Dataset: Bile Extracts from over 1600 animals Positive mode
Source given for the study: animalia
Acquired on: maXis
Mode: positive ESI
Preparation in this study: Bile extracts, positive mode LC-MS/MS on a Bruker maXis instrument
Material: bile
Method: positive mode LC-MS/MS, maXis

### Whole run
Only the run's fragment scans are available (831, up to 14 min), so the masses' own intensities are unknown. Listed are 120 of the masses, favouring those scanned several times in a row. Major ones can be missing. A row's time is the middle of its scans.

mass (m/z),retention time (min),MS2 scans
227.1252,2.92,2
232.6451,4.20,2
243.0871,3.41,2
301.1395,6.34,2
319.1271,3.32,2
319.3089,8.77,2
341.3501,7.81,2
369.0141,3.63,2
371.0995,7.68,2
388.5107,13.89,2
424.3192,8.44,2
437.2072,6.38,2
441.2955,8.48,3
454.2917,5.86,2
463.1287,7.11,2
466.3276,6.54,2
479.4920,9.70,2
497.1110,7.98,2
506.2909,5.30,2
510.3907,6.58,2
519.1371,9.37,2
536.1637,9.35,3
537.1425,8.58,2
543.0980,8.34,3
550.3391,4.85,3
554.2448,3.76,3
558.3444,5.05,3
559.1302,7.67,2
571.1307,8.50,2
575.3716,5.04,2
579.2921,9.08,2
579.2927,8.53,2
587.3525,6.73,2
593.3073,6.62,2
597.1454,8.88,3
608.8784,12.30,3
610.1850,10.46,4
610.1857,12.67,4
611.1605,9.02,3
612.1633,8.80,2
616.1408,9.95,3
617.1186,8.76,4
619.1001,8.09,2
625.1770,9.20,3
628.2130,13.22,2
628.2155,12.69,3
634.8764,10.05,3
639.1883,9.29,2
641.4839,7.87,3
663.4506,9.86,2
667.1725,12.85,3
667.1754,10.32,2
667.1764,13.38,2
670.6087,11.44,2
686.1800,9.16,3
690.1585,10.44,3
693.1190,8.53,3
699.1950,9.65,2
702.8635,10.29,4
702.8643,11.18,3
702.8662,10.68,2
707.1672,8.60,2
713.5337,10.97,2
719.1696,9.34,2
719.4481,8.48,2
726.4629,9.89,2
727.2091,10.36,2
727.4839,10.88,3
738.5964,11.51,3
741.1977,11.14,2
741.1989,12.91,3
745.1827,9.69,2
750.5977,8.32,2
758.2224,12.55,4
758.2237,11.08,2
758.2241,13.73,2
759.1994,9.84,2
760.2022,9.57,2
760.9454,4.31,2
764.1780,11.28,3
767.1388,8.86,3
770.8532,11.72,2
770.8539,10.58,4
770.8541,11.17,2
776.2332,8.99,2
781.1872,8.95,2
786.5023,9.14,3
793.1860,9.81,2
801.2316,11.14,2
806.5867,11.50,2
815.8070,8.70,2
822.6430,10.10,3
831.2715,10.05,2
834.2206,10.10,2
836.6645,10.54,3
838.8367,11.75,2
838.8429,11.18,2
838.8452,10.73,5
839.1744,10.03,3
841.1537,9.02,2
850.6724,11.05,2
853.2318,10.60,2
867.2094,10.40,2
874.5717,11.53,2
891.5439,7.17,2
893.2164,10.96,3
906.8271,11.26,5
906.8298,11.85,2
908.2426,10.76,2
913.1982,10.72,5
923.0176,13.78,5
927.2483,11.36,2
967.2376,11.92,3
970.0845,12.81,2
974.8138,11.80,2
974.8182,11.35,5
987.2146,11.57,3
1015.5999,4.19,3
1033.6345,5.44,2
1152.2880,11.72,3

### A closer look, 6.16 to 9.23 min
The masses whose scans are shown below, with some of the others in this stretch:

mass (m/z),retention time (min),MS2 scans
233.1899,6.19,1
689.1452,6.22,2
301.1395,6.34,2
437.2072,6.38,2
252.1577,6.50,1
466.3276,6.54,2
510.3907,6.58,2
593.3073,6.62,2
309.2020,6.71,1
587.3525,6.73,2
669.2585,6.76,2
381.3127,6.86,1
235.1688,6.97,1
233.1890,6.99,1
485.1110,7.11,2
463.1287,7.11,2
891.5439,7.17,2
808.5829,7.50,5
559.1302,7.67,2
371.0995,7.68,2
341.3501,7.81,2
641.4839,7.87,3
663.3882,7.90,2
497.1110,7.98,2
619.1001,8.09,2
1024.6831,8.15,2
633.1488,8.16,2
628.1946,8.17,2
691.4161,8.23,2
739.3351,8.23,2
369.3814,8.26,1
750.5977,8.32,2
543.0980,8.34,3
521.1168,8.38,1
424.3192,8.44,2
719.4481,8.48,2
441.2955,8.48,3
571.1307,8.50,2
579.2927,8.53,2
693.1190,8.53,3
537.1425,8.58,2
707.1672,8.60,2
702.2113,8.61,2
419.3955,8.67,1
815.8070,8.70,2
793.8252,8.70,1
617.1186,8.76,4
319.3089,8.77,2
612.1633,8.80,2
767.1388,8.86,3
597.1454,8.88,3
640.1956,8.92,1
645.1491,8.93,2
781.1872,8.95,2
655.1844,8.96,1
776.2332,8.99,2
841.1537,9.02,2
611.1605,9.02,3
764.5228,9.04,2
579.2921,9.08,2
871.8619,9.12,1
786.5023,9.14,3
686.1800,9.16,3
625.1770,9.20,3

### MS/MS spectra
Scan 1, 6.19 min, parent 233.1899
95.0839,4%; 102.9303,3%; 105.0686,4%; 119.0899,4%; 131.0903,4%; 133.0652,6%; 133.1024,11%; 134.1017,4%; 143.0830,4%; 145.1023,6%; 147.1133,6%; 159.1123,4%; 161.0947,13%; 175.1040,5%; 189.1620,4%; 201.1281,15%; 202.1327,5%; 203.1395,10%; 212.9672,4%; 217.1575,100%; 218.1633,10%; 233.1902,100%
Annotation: Ion C16H25O+, likely [M+H]+ of C16H24O; structure open. A better scan would help confirm this. Estimated probability 0.79.
Peaks: 233.1902 = C16H25O+ precursor | 217.1575 = C15H21O+ | 161.0947 = C11H13O+ | 145.1023 = C11H13+ | 133.0652 = C9H9O+

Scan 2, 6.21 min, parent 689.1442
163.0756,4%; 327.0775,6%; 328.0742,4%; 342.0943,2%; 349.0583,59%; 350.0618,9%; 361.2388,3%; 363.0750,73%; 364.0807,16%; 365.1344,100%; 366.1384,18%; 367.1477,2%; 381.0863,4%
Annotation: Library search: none. Candidate ion formulas, none certain: C28H34O18P+, score 0.20.

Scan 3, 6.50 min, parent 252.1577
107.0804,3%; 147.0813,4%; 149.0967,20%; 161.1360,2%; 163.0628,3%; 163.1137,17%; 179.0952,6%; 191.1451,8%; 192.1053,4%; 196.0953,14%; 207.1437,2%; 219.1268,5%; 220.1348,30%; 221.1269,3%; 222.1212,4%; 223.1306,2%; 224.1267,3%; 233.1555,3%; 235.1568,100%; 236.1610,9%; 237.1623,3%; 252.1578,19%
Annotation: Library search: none. No confident formula. Precursor loses C4H8 to 196.0953.

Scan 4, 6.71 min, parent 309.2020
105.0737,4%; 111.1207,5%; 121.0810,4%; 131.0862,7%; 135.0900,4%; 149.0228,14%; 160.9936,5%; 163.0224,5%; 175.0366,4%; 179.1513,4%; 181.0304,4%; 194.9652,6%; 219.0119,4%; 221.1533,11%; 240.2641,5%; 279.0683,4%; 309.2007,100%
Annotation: Best ion formula, uncertain: C16H30NaO4+. A better scan would help confirm this.

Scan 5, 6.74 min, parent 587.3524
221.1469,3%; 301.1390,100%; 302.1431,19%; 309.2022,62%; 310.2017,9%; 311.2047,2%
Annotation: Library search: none. Candidate ion formulas, none certain: C29H51N2O10+, score 0.11.

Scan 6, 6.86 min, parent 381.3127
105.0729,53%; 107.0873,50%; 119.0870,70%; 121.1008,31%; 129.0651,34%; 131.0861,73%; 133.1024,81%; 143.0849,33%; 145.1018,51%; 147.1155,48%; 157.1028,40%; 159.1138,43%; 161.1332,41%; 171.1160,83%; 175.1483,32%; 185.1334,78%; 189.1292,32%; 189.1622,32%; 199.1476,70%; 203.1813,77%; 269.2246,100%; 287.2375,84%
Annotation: Best ion formula, uncertain: C27H41O+. Another ion of the same compound would help confirm this. Estimated probability 0.66.
Peaks: 287.2375 = C20H31O+ | 269.2246 = C20H29+ | 199.1476 = C15H19+ | 189.1622 = C14H21+ | 185.1334 = C14H17+ | 175.1483 = C13H19+ | 171.1160 = C13H15+ | 161.1332 = C12H17+ | 147.1155 = C11H15+ | 145.1018 = C11H13+ | 143.0849 = C11H11+ | 131.0861 = C10H11+ | 121.1008 = C9H13+

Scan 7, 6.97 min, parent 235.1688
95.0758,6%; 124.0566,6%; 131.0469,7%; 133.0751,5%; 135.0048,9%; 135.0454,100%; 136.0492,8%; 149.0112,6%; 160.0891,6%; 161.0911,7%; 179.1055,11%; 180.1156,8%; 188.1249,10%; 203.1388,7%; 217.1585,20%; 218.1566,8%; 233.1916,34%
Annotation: Ion C15H23O2+, likely [M+H]+ of C15H22O2; structure open.

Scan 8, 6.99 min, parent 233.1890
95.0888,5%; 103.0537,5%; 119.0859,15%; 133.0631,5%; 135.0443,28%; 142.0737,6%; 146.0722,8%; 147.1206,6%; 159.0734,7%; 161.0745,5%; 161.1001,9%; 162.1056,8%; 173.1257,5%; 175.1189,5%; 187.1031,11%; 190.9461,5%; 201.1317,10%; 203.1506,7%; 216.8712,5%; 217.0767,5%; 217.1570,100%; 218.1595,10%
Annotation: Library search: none. Candidate ion formulas, none certain: C16H25O+, score 0.20. Low-mass fragments fit 119.0859 C9H11+.

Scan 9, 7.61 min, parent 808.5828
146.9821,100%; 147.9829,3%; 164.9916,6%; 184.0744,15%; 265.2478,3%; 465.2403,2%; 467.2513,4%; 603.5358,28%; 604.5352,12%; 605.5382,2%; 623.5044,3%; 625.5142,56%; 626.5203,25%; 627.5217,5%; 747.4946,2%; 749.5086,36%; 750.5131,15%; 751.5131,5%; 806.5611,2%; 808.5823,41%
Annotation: Ion C44H84NNaO8P+, likely [M+Na]+ of C44H84NO8P; structure open. Estimated probability 0.70. Class: Glycerophospholipids.
Peaks: 808.5823 = C44H84NNaO8P+ precursor | 749.5086 = C41H75NaO8P+ | 467.2513 = C23H41NaO6P+ | 164.9916 = C2H7NaO5P+ | 146.9821 = C2H5NaO4P+

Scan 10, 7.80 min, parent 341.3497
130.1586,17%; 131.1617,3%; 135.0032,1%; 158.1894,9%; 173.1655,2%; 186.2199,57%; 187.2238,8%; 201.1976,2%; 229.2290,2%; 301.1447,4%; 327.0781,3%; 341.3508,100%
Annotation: Best ion formula, uncertain: C21H45N2O+. Estimated probability 0.72. Class: Organic carbonic acids and derivatives. A better scan would help confirm this.
Candidates for C21H44N2O [M+H]+, with the chance of each: 1-dodecyl-3-octylurea, CCCCCCCCCCCCNC(=O)NCCCCCCCC 0.16 | other 0.84
Peaks: 341.3508 = C21H45N2O+ precursor | 229.2290 = C13H29N2O+ | 186.2199 = C12H28N+ | 173.1655 = C9H21N2O+ | 158.1894 = C10H24N+ | 130.1586 = C8H20N+

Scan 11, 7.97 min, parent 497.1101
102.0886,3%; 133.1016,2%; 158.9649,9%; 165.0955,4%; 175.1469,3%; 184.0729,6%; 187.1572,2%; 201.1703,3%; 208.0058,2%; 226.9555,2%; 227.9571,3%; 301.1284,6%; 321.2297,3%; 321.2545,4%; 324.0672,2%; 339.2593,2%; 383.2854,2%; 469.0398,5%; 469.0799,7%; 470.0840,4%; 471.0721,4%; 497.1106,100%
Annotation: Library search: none. No confident formula. Precursor loses C2H4 to 469.0799. Low-mass fragments fit 133.1016 C10H13+.

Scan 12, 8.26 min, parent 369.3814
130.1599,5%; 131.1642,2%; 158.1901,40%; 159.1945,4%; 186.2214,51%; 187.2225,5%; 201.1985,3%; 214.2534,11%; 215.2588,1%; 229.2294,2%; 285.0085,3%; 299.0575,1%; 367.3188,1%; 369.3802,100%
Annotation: Likely 1-decyl-3-dodecylurea, CCCCCCCCCCCCNC(=O)NCCCCCCCCCC or a close isomer (C23H48N2O, [M+H]+). Estimated probability 0.77. Class: Organic carbonic acids and derivatives.
Peaks: 369.3802 = C23H49N2O+ precursor | 214.2534 = C14H32N+ | 186.2214 = C12H28N+ | 158.1901 = C10H24N+ | 130.1599 = C8H20N+

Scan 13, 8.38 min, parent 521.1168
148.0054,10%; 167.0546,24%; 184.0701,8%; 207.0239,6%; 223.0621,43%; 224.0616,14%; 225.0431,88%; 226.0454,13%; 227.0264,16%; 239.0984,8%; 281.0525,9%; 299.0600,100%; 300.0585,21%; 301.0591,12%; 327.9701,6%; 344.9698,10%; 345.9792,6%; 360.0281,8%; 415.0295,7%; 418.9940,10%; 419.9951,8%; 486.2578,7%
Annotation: Reads as siloxane background ion. Estimated probability 0.95.

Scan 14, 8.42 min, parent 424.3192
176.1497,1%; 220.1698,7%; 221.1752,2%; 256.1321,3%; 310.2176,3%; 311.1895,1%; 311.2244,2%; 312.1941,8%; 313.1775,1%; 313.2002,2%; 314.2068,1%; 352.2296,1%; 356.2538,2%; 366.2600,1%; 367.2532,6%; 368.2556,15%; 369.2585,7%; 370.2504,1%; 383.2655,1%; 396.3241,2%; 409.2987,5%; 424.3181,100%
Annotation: Ion C28H42NO2+, likely [M+H]+ of C28H41NO2; structure open. Estimated probability 0.77.
Candidates for C28H41NO2 [M+H]+, with the chance of each: CC(C)(C)C1=CC(=Nc2cc(C(C)(C)C)c(O)c(C(C)(C)C)c2)C=C(C(C)(C)C)C1=O 0.39 | CC(C)(C)C1=CC(=Nc2cc(C(C)(C)C)c(O)c(C(C)(C)C)c2)C(=O)C(C(C)(C)C)=C1 0.07 | CC(C)(C)C1=CC(=O)C=C(C(C)(C)C)C1=Nc1cc(C(C)(C)C)c(O)c(C(C)(C)C)c1 0.04 | CC(C)(C)C1=CC(=Nc2cc(C(C)(C)C)cc(C(C)(C)C)c2O)C(=O)C(C(C)(C)C)=C1 0.03 | other 0.47
Peaks: 424.3181 = C28H42NO2+ precursor | 396.3241 = C27H42NO+ | 368.2556 = C24H34NO2+ | 352.2296 = C23H30NO2+ | 312.1941 = C20H26NO2+ | 310.2176 = C21H28NO+ | 256.1321 = C16H18NO2+ | 220.1698 = C14H22NO+

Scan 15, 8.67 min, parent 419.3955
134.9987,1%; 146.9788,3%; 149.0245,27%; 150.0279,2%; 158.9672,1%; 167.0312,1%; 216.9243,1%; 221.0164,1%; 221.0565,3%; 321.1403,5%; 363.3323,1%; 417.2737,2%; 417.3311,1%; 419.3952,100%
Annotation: The ion is C25H52N2NaO+. Another ion of the same compound would help confirm this.

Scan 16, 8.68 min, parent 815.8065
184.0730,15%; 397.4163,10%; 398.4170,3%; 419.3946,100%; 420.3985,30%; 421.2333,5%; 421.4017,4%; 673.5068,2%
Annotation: Best ion formula, uncertain: C50H104N4NaO2+. Another ion of the same compound would help confirm this. Estimated probability 0.73.
Peaks: 419.3946 = C25H52N2NaO+ | 397.4163 = C25H53N2O+

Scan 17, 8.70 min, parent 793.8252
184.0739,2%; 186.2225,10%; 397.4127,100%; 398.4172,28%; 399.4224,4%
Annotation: Best ion formula, uncertain: C50H105N4O2+. Estimated probability 0.79.
Peaks: 397.4127 = C25H53N2O+ | 186.2225 = C12H28N+

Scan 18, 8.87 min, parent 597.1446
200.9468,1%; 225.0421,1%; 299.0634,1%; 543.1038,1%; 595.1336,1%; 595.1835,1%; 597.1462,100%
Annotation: Reads as siloxane background ion. A better scan would help confirm this. Estimated probability 0.93.

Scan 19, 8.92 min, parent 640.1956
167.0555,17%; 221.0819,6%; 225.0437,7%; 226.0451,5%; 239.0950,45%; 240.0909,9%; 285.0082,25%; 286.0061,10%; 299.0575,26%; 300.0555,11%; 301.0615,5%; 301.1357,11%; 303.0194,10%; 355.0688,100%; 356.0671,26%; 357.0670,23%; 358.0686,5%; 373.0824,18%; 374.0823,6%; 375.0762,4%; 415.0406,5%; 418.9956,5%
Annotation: Reads as siloxane background ion. Estimated probability 0.95.

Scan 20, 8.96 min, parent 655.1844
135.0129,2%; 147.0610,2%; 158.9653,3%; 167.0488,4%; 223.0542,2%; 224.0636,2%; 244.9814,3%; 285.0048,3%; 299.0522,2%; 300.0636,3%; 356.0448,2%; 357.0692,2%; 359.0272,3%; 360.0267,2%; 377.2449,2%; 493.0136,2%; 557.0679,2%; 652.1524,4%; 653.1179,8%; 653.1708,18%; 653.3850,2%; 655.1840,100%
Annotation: Best ion formula, uncertain: C29H35O17+.

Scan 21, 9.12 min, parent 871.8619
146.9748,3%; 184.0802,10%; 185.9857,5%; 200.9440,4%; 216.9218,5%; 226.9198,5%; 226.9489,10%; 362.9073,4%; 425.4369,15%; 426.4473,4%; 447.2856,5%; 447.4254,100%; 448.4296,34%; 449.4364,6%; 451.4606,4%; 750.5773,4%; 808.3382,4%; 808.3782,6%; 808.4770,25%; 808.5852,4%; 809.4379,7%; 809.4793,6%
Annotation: Best ion formula, uncertain: C54H112N4NaO2+. Another ion of the same compound would help confirm this. Estimated probability 0.74.
Peaks: 449.4364 = C30H57O2+ | 447.4254 = C27H56N2NaO+ | 425.4369 = C28H57O2+

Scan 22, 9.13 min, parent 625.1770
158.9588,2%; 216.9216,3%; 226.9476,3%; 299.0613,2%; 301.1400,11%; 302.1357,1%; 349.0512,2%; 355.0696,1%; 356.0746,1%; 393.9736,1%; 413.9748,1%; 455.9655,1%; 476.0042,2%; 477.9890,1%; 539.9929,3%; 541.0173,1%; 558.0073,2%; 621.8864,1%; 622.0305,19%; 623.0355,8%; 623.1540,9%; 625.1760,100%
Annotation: Best ion formula, uncertain: C28H33O16+. A better scan would help confirm this.

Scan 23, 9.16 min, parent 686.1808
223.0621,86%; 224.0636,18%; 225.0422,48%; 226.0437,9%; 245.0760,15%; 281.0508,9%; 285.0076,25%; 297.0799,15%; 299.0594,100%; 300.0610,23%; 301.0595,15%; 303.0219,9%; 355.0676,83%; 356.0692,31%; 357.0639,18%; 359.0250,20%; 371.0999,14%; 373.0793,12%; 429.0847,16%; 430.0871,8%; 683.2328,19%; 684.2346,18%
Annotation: Reads as siloxane background ion. Estimated probability 0.95.

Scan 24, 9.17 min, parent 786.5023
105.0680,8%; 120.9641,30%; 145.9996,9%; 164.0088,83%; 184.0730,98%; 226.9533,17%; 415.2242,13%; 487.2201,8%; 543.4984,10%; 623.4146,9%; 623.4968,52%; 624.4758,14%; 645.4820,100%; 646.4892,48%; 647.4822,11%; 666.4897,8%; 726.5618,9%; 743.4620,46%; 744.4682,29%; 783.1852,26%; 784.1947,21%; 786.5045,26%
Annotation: The ion is C43H74NNaO8P+. Estimated probability 0.98. Class: Glycerophospholipids.
Peaks: 786.5045 = C43H74NNaO8P+ precursor | 743.4620 = C41H69NaO8P+ | 487.2201 = C25H37NaO6P+ | 164.0088 = C2H8NNaO4P+ | 145.9996 = C4H5NO3P+

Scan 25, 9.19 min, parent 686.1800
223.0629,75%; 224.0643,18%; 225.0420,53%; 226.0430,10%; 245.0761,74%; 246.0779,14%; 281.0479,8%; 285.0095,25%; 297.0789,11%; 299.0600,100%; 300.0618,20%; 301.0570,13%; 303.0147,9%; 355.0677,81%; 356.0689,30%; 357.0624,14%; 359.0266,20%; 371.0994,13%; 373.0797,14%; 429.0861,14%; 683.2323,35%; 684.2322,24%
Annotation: Reads as siloxane background ion. Estimated probability 0.95.

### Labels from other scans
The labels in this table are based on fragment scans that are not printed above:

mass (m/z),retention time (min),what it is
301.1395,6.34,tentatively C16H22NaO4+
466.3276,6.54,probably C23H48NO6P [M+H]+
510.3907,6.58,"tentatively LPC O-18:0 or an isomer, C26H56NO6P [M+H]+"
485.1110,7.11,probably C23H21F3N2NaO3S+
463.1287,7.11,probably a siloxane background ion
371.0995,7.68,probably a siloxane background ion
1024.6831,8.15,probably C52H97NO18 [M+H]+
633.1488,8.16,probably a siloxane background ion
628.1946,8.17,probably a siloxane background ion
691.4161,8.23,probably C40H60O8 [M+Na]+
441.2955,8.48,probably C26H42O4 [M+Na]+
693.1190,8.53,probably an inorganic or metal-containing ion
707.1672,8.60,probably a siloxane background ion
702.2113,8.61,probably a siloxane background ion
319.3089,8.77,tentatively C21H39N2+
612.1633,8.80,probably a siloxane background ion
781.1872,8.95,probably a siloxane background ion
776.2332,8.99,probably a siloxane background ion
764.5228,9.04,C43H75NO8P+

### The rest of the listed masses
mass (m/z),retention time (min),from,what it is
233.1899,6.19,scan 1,probably C16H24O [M+H]+
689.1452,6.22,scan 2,unknown
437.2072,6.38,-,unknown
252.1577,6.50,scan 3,unknown
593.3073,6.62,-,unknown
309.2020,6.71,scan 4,tentatively C16H30NaO4+
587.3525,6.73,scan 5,unknown
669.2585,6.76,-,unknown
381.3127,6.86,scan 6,tentatively C27H41O+
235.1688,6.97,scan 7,probably C15H22O2 [M+H]+
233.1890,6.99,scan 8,unknown
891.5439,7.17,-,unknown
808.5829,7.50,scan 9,probably C44H84NO8P [M+Na]+
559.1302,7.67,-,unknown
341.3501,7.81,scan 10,tentatively C21H45N2O+
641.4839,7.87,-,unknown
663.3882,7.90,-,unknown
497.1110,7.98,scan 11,unknown
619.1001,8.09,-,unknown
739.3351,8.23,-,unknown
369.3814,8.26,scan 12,"likely 1-decyl-3-dodecylurea or an isomer, C23H48N2O [M+H]+, usually a lab contaminant"
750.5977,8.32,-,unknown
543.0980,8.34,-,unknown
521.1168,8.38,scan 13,probably a siloxane background ion
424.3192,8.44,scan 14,probably C28H41NO2 [M+H]+
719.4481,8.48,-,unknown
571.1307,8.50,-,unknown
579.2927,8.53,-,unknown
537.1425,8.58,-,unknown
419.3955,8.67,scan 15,probably C25H52N2NaO+
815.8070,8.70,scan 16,tentatively C50H104N4NaO2+
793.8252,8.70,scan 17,tentatively C50H105N4O2+
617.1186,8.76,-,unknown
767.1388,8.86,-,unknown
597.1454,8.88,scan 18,probably a siloxane background ion
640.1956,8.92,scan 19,probably a siloxane background ion
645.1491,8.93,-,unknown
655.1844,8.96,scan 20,tentatively C29H35O17+
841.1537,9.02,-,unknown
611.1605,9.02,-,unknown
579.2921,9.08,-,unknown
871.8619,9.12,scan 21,tentatively C54H112N4NaO2+
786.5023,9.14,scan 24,C43H74NNaO8P+
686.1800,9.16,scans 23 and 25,probably a siloxane background ion
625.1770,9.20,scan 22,tentatively C28H33O16+